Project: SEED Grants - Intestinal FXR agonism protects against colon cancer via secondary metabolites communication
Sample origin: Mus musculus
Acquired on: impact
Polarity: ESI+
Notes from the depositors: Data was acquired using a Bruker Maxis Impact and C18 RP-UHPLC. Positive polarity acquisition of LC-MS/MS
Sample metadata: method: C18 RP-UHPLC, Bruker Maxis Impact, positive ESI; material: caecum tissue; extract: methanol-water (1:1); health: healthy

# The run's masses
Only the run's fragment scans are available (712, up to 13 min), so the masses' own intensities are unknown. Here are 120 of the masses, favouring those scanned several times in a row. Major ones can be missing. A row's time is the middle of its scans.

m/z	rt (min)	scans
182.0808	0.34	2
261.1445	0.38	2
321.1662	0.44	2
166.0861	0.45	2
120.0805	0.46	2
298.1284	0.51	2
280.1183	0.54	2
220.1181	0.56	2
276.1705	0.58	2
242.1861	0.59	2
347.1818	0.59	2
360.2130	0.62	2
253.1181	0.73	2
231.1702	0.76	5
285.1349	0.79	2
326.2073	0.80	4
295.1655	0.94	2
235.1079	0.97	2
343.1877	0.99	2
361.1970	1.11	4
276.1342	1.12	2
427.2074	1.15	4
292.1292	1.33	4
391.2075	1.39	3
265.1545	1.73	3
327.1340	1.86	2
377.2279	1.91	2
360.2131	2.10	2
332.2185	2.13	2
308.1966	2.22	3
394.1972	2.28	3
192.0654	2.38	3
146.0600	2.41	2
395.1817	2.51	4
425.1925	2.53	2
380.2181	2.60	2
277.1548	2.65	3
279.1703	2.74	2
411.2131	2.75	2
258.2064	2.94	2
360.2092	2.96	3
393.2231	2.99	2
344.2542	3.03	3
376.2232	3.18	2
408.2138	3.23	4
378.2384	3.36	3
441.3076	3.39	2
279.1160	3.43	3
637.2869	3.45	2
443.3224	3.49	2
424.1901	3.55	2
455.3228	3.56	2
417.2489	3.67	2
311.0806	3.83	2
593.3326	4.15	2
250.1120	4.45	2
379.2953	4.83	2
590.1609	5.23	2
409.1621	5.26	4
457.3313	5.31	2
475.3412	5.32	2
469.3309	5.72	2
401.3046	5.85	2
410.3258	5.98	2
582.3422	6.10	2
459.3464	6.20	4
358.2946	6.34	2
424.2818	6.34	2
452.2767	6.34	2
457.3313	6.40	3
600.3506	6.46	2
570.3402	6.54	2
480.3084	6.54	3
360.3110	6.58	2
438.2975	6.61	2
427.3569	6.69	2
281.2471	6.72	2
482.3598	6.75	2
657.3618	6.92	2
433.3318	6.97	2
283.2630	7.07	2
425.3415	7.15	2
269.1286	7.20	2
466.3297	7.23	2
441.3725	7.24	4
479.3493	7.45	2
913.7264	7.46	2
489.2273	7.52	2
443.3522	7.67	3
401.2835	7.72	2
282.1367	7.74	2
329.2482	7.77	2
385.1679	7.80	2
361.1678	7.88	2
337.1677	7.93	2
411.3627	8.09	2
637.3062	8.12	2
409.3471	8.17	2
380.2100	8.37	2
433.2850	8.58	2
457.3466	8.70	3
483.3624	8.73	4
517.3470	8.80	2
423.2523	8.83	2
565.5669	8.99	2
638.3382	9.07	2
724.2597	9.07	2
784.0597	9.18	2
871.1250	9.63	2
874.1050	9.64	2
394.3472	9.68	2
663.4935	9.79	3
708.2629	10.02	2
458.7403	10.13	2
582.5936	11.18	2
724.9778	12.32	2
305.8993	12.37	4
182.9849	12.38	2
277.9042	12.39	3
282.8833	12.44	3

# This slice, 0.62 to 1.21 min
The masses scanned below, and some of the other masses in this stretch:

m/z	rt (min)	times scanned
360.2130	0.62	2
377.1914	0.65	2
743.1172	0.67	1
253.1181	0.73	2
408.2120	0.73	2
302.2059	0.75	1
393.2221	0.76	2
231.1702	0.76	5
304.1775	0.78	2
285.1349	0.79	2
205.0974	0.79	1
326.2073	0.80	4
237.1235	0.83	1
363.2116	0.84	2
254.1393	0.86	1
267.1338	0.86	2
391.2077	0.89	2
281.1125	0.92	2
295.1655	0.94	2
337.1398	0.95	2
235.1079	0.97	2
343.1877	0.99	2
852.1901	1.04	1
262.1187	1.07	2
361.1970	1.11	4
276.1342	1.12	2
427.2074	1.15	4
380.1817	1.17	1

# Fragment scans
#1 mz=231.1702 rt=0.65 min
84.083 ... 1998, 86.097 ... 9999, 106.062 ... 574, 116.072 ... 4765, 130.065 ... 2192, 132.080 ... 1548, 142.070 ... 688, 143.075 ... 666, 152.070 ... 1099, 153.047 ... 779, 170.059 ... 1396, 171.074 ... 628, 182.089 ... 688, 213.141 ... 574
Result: Best ion formula, uncertain: C11H23N2O3+.
Peaks:
  132.080 C9H10N+
  86.097 C5H12N+

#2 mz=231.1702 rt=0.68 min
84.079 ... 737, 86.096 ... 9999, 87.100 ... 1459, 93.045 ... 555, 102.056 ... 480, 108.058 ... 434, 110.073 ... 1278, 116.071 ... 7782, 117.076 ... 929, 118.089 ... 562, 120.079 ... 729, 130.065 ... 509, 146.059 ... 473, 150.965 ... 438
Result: Likely formula C11H22N2O3 ([M+H]+, ion C11H23N2O3+). Class: Carboxylic acids and derivatives. A better scan would help confirm this.
Peaks:
  116.071 C5H10NO2+
  93.045 C5H5N2+
  86.096 C5H12N+

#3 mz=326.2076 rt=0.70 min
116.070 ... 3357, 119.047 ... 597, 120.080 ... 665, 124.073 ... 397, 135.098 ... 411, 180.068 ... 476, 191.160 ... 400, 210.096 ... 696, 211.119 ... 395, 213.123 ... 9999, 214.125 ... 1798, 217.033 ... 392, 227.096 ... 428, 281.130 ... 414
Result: Likely formula C16H27N3O4 ([M+H]+, ion C16H28N3O4+).
Peaks:
  213.123 C10H17N2O3+
  120.080 C8H10N+
  116.070 C5H10NO2+
Possible structures for C16H27N3O4 [M+H]+ (probability):
  Ile-Pro-Pro, CCC(C)C(N)C(=O)N1CCCC1C(=O)N1CCCC1C(=O)O 0.44
  Leu-Pro-Pro, CC(C)CC(N)C(=O)N1CCCC1C(=O)N1CCCC1C(=O)O 0.12
  other 0.44

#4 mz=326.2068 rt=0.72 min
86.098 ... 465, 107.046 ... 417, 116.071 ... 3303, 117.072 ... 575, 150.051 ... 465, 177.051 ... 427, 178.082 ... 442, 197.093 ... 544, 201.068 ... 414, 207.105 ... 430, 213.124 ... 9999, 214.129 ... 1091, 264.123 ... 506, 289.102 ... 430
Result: Likely formula C16H27N3O4 ([M+H]+, ion C16H28N3O4+).
Peaks:
  213.124 C10H17N2O3+
  178.082 C5H12N3O4+
  150.051 C3H8N3O4+
  116.071 C5H10NO2+
Possible structures for C16H27N3O4 [M+H]+ (probability):
  Ile-Pro-Pro, CCC(C)C(N)C(=O)N1CCCC1C(=O)N1CCCC1C(=O)O 0.40
  Leu-Pro-Pro, CC(C)CC(N)C(=O)N1CCCC1C(=O)N1CCCC1C(=O)O 0.31
  other 0.29

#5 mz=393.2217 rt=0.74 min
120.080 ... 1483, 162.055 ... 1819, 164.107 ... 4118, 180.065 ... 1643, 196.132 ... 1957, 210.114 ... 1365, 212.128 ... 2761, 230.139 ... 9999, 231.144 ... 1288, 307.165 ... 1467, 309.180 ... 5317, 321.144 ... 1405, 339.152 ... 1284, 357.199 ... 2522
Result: Precursor loses 2 H2O to 357.199. By mass alone: 164.107 C10H14NO+, 120.080 C8H10N+. Candidate ion formulas, none certain: C17H33N2O8+, score 0.11.

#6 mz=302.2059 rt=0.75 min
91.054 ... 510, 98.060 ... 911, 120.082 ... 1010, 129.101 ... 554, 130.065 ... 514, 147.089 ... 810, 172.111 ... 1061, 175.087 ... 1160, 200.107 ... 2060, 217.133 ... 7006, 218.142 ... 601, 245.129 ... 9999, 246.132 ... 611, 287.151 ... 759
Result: Best ion formula, uncertain: C14H28N3O4+. Much of the strong signal is not assigned to this ion.

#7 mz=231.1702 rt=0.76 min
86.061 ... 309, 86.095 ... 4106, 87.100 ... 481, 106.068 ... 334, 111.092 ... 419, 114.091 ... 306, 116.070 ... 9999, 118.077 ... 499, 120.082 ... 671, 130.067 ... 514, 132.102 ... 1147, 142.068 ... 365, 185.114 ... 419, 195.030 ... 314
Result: Likely formula C11H22N2O3 ([M+H]+, ion C11H23N2O3+). Class: Carboxylic acids and derivatives.
Peaks:
  132.102 C6H14NO2+ loss of C5H9NO
  116.070 C5H10NO2+
  111.092 C6H11N2+

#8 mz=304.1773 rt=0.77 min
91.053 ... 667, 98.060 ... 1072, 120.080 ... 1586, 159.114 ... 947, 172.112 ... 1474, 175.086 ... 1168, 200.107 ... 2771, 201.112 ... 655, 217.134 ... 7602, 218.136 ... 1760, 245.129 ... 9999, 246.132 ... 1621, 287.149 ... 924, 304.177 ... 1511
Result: Likely N=C(N)NCCCC1NC(=O)C(Cc2ccccc2)NC1=O or a close isomer (C15H21N5O2, [M+H]+). Class: Carboxylic acids and derivatives.
Peaks:
  304.177 C15H22N5O2+ precursor
  287.149 C15H19N4O2+ loss of NH3
  245.129 C14H17N2O2+ loss of CH5N3
  217.134 C13H17N2O+ loss of C2H5N3O
  200.107 C13H14NO+
  175.086 C10H11N2O+
  172.112 C12H14N+
  120.080 C8H10N+
  98.060 C5H8NO+

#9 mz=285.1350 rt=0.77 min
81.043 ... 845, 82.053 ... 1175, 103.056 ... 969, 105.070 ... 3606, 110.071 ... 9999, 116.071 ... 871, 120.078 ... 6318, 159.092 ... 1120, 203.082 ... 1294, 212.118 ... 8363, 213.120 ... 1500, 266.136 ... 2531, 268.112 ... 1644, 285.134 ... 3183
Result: The ion is C15H17N4O2+. A better scan would help confirm this.
Peaks:
  285.134 C15H17N4O2+ precursor
  212.118 C13H14N3+ loss of C2H3NO2
  159.092 C10H11N2+
  116.071 C5H10NO2+
  110.071 C5H8N3+
  105.070 C8H9+
Possible structures (probability):
  CYCLO(-HIS-PHE), O=C1NC(Cc2cnc[nH]2)C(=O)NC1Cc1ccccc1 as [M+H]+ 0.44
  Phe-his, NC(Cc1ccccc1)C(=O)NC(Cc1cnc[nH]1)C(=O)O as [M+H-H2O]+ 0.13
  other 0.43

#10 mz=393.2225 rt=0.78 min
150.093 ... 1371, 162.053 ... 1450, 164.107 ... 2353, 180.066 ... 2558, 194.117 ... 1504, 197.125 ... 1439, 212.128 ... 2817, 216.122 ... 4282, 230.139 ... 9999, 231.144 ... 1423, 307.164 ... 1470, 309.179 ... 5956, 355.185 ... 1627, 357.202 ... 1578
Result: Precursor loses 2 H2O to 357.202. By mass alone: 164.107 C10H14NO+.

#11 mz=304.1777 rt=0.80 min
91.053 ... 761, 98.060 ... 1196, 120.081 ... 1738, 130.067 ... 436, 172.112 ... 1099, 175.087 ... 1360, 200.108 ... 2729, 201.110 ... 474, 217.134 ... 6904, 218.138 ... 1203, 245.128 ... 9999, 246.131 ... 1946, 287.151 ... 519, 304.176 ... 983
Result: Likely N=C(N)NCCCC1NC(=O)C(Cc2ccccc2)NC1=O or a close isomer (C15H21N5O2, [M+H]+).
Peaks:
  304.176 C15H22N5O2+ precursor
  287.151 C15H19N4O2+ loss of NH3
  245.128 C14H17N2O2+ loss of CH5N3
  217.134 C13H17N2O+ loss of C2H5N3O
  175.087 C10H11N2O+
  172.112 C12H14N+
  120.081 C8H10N+
  98.060 C5H8NO+

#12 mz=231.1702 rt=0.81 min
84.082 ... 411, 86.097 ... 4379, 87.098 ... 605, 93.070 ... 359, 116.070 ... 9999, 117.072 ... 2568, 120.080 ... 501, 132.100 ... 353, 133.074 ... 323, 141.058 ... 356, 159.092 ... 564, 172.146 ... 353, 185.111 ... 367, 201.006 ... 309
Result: Likely formula C11H22N2O3 ([M+H]+, ion C11H23N2O3+). Class: Carboxylic acids and derivatives. A better scan would help confirm this.
Peaks:
  120.080 C8H10N+
  116.070 C5H10NO2+
  86.097 C5H12N+

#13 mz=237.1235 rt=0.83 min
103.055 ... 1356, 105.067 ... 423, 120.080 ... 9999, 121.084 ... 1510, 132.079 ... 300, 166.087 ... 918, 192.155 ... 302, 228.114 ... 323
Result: Likely formula C12H16N2O3 ([M+H]+, ion C12H17N2O3+). A better scan would help confirm this.
Peaks:
  166.087 C9H12NO2+ loss of C3H5NO
  120.080 C8H10N+
  105.067 C3H9N2O2+
Possible structures for C12H16N2O3 [M+H]+ (probability):
  Ala-phe, CC(N)C(=O)NC(Cc1ccccc1)C(=O)O 0.28
  beta-Ala-Phe, NCCC(=O)NC(Cc1ccccc1)C(=O)O 0.06
  other 0.66

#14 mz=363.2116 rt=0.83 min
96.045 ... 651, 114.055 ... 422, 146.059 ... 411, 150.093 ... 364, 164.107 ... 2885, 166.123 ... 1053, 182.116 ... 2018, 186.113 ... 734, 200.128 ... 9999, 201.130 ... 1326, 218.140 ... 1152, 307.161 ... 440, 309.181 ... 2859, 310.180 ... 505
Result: Best ion formula, uncertain: C16H31N2O7+.
Peaks:
  309.181 C16H25N2O4+ loss of 3 H2O
  200.128 C10H18NO3+
  186.113 C9H16NO3+
  166.123 C10H16NO+
  164.107 C10H14NO+
  146.059 C9H8NO+
  114.055 C5H8NO2+
  96.045 C5H6NO+
Possible structures for C16H30N2O7 [M+H]+ (probability):
  CC(C)C(NC(=O)C(NCC1(O)OCCC(O)C1O)C(C)C)C(=O)O (in silico) 0.17
  other 0.83

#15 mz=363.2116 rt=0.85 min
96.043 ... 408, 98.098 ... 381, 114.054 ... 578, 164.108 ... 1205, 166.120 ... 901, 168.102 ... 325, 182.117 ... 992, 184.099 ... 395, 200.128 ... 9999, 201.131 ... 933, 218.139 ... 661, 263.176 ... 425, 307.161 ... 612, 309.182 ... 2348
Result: Best ion formula, uncertain: C16H31N2O7+.
Peaks:
  309.182 C16H25N2O4+ loss of 3 H2O
  263.176 C15H23N2O2+
  218.139 C10H20NO4+
  200.128 C10H18NO3+
  182.117 C10H16NO2+
  164.108 C10H14NO+
  114.054 C5H8NO2+
Possible structures for C16H30N2O7 [M+H]+ (probability):
  CC(C)C(NC(=O)C(NCC1(O)OCCC(O)C1O)C(C)C)C(=O)O (in silico) 0.17
  other 0.83

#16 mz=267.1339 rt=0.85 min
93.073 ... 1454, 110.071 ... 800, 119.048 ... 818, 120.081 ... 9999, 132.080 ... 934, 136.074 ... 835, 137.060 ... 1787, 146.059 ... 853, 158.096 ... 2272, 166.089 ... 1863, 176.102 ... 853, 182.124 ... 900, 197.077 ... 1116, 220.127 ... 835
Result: Best ion formula, uncertain: C13H19N2O4+. Class: Carboxylic acids and derivatives.
Peaks:
  158.096 C11H12N+
  146.059 C9H8NO+
  137.060 C8H9O2+
  132.080 C9H10N+
  120.081 C8H10N+

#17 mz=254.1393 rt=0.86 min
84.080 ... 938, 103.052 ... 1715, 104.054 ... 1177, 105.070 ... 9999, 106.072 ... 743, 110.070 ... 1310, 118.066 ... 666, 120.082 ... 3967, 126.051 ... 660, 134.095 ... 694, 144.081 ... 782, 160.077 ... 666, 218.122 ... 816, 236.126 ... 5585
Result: Best ion formula, uncertain: C13H20NO4+.

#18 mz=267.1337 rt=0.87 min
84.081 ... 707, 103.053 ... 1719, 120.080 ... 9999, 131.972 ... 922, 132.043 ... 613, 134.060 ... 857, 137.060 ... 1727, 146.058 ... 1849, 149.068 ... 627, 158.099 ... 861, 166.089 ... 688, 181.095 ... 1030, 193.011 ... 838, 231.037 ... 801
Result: Likely formula C13H18N2O4 ([M+H]+, ion C13H19N2O4+).
Peaks:
  137.060 C8H9O2+
  134.060 C8H8NO+
  120.080 C8H10N+
  84.081 C5H10N+

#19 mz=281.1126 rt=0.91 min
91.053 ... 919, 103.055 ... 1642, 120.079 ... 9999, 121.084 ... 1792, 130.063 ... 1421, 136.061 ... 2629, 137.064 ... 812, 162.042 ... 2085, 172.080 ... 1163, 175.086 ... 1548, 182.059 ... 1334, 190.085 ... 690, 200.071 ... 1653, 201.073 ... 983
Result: By mass alone: 136.061 C5H6N5+. Commonly read as 136.061 (protonated adenine), though other structures fit.

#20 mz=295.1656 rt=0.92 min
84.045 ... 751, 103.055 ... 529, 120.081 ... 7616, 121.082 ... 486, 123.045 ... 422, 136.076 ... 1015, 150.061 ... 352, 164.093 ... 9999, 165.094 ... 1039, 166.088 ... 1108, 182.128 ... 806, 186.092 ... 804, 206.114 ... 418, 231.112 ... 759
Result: Best ion formula, uncertain: C15H23N2O4+. A better scan would help confirm this.
Peaks:
  231.112 C13H15N2O2+
  164.093 C9H12N2O+•
  136.076 C8H10NO+
  120.081 C8H10N+
Possible structures for C15H22N2O4 [M+H]+ (probability):
  2-(6-aminohexanoylamino)-3-(4-hydroxyphenyl)propanoic acid, NCCCCCC(=O)NC(Cc1ccc(O)cc1)C(=O)O 0.09
  H-Leu-Tyr-OH, CC(C)CC(N)C(=O)NC(Cc1ccc(O)cc1)C(=O)O 0.08
  other 0.83

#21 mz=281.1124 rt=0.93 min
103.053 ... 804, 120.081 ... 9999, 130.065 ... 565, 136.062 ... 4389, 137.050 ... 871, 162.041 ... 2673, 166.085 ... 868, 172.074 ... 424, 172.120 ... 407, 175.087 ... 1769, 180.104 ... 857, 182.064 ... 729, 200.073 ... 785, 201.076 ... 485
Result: By mass alone: 162.041 C6H4N5O+, 130.065 C9H8N+, 120.081 C8H10N+. Commonly read as 120.081 (phenylalanine immonium), though other structures fit. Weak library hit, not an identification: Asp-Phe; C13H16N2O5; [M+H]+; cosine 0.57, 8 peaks.

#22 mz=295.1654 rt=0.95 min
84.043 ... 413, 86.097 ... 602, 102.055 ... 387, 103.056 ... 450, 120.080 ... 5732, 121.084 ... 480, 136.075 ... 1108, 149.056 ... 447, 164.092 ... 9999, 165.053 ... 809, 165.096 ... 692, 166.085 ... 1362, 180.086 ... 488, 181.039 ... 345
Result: Tentatively H-Leu-Tyr-OH, CC(C)CC(N)C(=O)NC(Cc1ccc(O)cc1)C(=O)O or a related isomer (C15H22N2O4, [M+H]+). Class: Carboxylic acids and derivatives.
Peaks:
  166.085 C9H12NO2+
  164.092 C6H14NO4+
  149.056 C4H9N2O4+
  136.075 C8H10NO+
  120.080 C8H10N+
  84.043 C4H6NO+
Possible structures for C15H22N2O4 [M+H]+ (probability):
  H-Leu-Tyr-OH, CC(C)CC(N)C(=O)NC(Cc1ccc(O)cc1)C(=O)O 0.14
  Ile-Tyr, CCC(C)C(N)C(=O)NC(Cc1ccc(O)cc1)C(=O)O 0.08
  2-(6-aminohexanoylamino)-3-(4-hydroxyphenyl)propanoic acid, NCCCCCC(=O)NC(Cc1ccc(O)cc1)C(=O)O 0.04
  other 0.74

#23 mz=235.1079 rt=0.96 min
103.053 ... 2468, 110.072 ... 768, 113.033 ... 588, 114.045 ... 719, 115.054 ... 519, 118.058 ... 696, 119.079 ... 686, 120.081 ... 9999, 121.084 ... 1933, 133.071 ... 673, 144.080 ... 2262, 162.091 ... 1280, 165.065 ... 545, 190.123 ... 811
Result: Best ion formula, uncertain: C12H15N2O3+. This spectrum alone may not be enough to confirm it.
Peaks:
  165.065 C8H9N2O2+ loss of C4H6O
  162.091 C10H12NO+ loss of C2H3NO2
  144.080 C10H10N+ loss of C2H5NO3
  120.081 C8H10N+
  115.054 C9H7+
  103.053 C8H7+
Possible structures for C12H14N2O3 [M+H]+ (probability):
  CYCLO(-PHE-SER), O=C1NC(Cc2ccccc2)C(=O)NC1CO 0.27
  6-benzyl-3-hydroxy-3-methylpiperazine-2,5-dione, CC1(O)NC(=O)C(Cc2ccccc2)NC1=O 0.04
  other 0.69

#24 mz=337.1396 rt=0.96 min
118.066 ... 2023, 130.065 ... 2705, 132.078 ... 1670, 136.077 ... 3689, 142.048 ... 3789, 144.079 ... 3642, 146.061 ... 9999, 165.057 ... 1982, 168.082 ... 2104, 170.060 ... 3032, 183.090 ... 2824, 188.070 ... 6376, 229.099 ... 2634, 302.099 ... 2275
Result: The ion is C16H21N2O6+. A better scan would help confirm this.

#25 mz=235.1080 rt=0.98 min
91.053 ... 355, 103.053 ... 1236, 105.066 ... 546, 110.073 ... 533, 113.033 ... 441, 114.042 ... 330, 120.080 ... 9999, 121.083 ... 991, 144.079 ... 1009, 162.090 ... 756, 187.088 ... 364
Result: By mass alone: 120.080 C8H10N+. Commonly read as 120.080 (phenylalanine immonium), though other structures fit. Candidate ion formulas, none certain: C12H15N2O3+, score 0.39.

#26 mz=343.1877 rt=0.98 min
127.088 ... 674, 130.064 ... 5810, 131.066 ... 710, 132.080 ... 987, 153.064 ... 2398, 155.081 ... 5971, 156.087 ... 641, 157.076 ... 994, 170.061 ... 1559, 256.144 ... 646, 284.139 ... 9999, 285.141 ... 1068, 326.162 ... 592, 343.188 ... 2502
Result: Tentatively NC(N)=NCCCC1NC(=O)C(Cc2c[nH]c3ccccc23)NC1=O or a related isomer (C17H22N6O2, [M+H]+).
Peaks:
  343.188 C17H23N6O2+ precursor
  284.139 C16H18N3O2+ loss of CH5N3
  256.144 C15H18N3O+ loss of C2H5N3O
  157.076 C10H9N2+
  155.081 C7H11N2O2+
  153.064 C5H7N5O+•
  132.080 C9H10N+
  130.064 C9H8N+

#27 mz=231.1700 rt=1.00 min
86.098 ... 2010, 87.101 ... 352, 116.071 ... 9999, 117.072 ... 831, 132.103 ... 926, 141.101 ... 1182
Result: Likely formula C11H22N2O3 ([M+H]+, ion C11H23N2O3+). A better scan would help confirm this.
Peaks:
  141.101 C7H13N2O+ loss of C4H10O2
  116.071 C5H10NO2+

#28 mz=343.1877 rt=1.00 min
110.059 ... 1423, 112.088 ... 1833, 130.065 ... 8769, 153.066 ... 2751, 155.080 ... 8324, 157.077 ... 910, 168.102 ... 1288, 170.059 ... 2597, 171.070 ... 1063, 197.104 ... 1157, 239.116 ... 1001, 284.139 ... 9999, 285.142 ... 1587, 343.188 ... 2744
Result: Tentatively NC(N)=NCCCC1NC(=O)C(Cc2c[nH]c3ccccc23)NC1=O or a related isomer (C17H22N6O2, [M+H]+). Class: Indoles and derivatives.
Peaks:
  343.188 C17H23N6O2+ precursor
  284.139 C16H18N3O2+ loss of CH5N3
  239.116 C13H13N5+•
  170.059 C11H8NO+
  168.102 C9H14NO2+
  155.080 C5H9N5O+•
  153.066 C7H9N2O2+
  130.065 C9H8N+
  110.059 C6H8NO+

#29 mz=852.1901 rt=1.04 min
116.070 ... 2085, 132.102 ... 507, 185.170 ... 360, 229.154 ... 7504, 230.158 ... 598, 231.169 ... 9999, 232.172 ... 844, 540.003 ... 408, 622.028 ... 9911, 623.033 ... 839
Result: By mass alone: 132.102 C6H14NO2+, 116.070 C5H10NO2+.

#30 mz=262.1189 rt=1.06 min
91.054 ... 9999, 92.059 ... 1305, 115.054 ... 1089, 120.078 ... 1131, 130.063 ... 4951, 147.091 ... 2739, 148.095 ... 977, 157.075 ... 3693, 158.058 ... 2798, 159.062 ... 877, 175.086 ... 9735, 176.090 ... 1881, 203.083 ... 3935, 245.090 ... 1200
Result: By mass alone: 157.075 C10H9N2+, 147.091 C9H11N2+, 115.054 C9H7+, 91.054 C7H7+. Commonly read as 91.054 (benzyl or tropylium), though other structures fit.

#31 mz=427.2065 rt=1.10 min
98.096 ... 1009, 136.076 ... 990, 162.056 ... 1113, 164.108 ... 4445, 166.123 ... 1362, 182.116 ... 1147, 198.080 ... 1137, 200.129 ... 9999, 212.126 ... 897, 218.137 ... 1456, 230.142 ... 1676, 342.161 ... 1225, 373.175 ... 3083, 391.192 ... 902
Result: Precursor loses 3 H2O to 373.175. By mass alone: 136.076 C8H10NO+, 98.096 C6H12N+.

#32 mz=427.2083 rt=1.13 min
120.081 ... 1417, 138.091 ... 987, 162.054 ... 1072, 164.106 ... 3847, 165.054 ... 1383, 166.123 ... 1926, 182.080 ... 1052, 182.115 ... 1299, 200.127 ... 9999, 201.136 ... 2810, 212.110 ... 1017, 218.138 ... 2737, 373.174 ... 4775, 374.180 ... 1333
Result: By mass alone: 166.123 C10H16NO+.

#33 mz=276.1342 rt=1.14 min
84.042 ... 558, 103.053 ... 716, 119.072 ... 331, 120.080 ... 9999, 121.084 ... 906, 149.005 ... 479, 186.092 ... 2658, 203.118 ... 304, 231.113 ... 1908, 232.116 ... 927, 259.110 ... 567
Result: Tentatively Cyclo(S-Phe-S-Gln), NC(=O)CCC1NC(=O)C(Cc2ccccc2)NC1=O or a related isomer (C14H17N3O3, [M+H]+).
Peaks:
  231.113 C13H15N2O2+ loss of CH3NO
  186.092 C12H12NO+ loss of C2H6N2O2
  120.080 C8H10N+

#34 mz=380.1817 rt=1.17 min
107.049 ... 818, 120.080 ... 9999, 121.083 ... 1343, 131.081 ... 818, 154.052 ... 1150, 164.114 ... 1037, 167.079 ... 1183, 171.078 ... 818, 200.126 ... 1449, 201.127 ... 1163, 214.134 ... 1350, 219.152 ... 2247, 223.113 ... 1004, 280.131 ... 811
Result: By mass alone: 131.081 C5H11N2O2+, 107.049 C7H7O+.

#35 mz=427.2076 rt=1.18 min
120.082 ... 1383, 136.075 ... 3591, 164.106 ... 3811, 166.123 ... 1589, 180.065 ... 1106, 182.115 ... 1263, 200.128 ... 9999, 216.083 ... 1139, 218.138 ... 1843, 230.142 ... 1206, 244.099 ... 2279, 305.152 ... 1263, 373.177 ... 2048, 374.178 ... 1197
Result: Precursor loses 3 H2O to 373.177. By mass alone: 166.123 C10H16NO+, 164.106 C10H14NO+.

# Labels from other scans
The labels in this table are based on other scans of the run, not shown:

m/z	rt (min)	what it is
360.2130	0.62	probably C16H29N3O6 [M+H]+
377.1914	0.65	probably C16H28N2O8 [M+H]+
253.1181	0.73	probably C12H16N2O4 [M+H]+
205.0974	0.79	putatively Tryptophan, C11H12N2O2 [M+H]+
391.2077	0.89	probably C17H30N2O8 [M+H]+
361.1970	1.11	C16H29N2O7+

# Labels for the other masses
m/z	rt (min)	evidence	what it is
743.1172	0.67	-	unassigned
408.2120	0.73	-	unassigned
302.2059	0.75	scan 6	tentatively C14H28N3O4+ (the spectrum may be mixed)
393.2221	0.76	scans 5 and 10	unassigned
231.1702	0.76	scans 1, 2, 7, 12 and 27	probably C11H22N2O3 [M+H]+
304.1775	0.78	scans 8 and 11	likely N=C(N)NCCCC1NC(=O)C(Cc2ccccc2)NC1=O or an isomer, C15H21N5O2 [M+H]+
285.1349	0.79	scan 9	probably C15H17N4O2+
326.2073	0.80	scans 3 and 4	probably C16H27N3O4 [M+H]+
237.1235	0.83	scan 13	probably C12H16N2O3 [M+H]+
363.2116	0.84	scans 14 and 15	tentatively C16H31N2O7+
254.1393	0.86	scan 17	tentatively C13H20NO4+
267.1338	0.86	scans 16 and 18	probably C13H18N2O4 [M+H]+
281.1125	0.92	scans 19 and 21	unassigned
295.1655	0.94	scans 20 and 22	tentatively H-Leu-Tyr-OH or an isomer, C15H22N2O4 [M+H]+
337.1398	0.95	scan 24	probably C16H21N2O6+
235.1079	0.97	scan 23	tentatively C12H15N2O3+
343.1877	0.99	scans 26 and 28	tentatively NC(N)=NCCCC1NC(=O)C(Cc2c[nH]c3ccccc23)NC1=O or an isomer, C17H22N6O2 [M+H]+
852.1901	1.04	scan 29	unassigned
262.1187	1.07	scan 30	unassigned
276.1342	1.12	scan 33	tentatively Cyclo(S-Phe-S-Gln) or an isomer, C14H17N3O3 [M+H]+
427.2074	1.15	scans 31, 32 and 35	unassigned
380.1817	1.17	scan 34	unassigned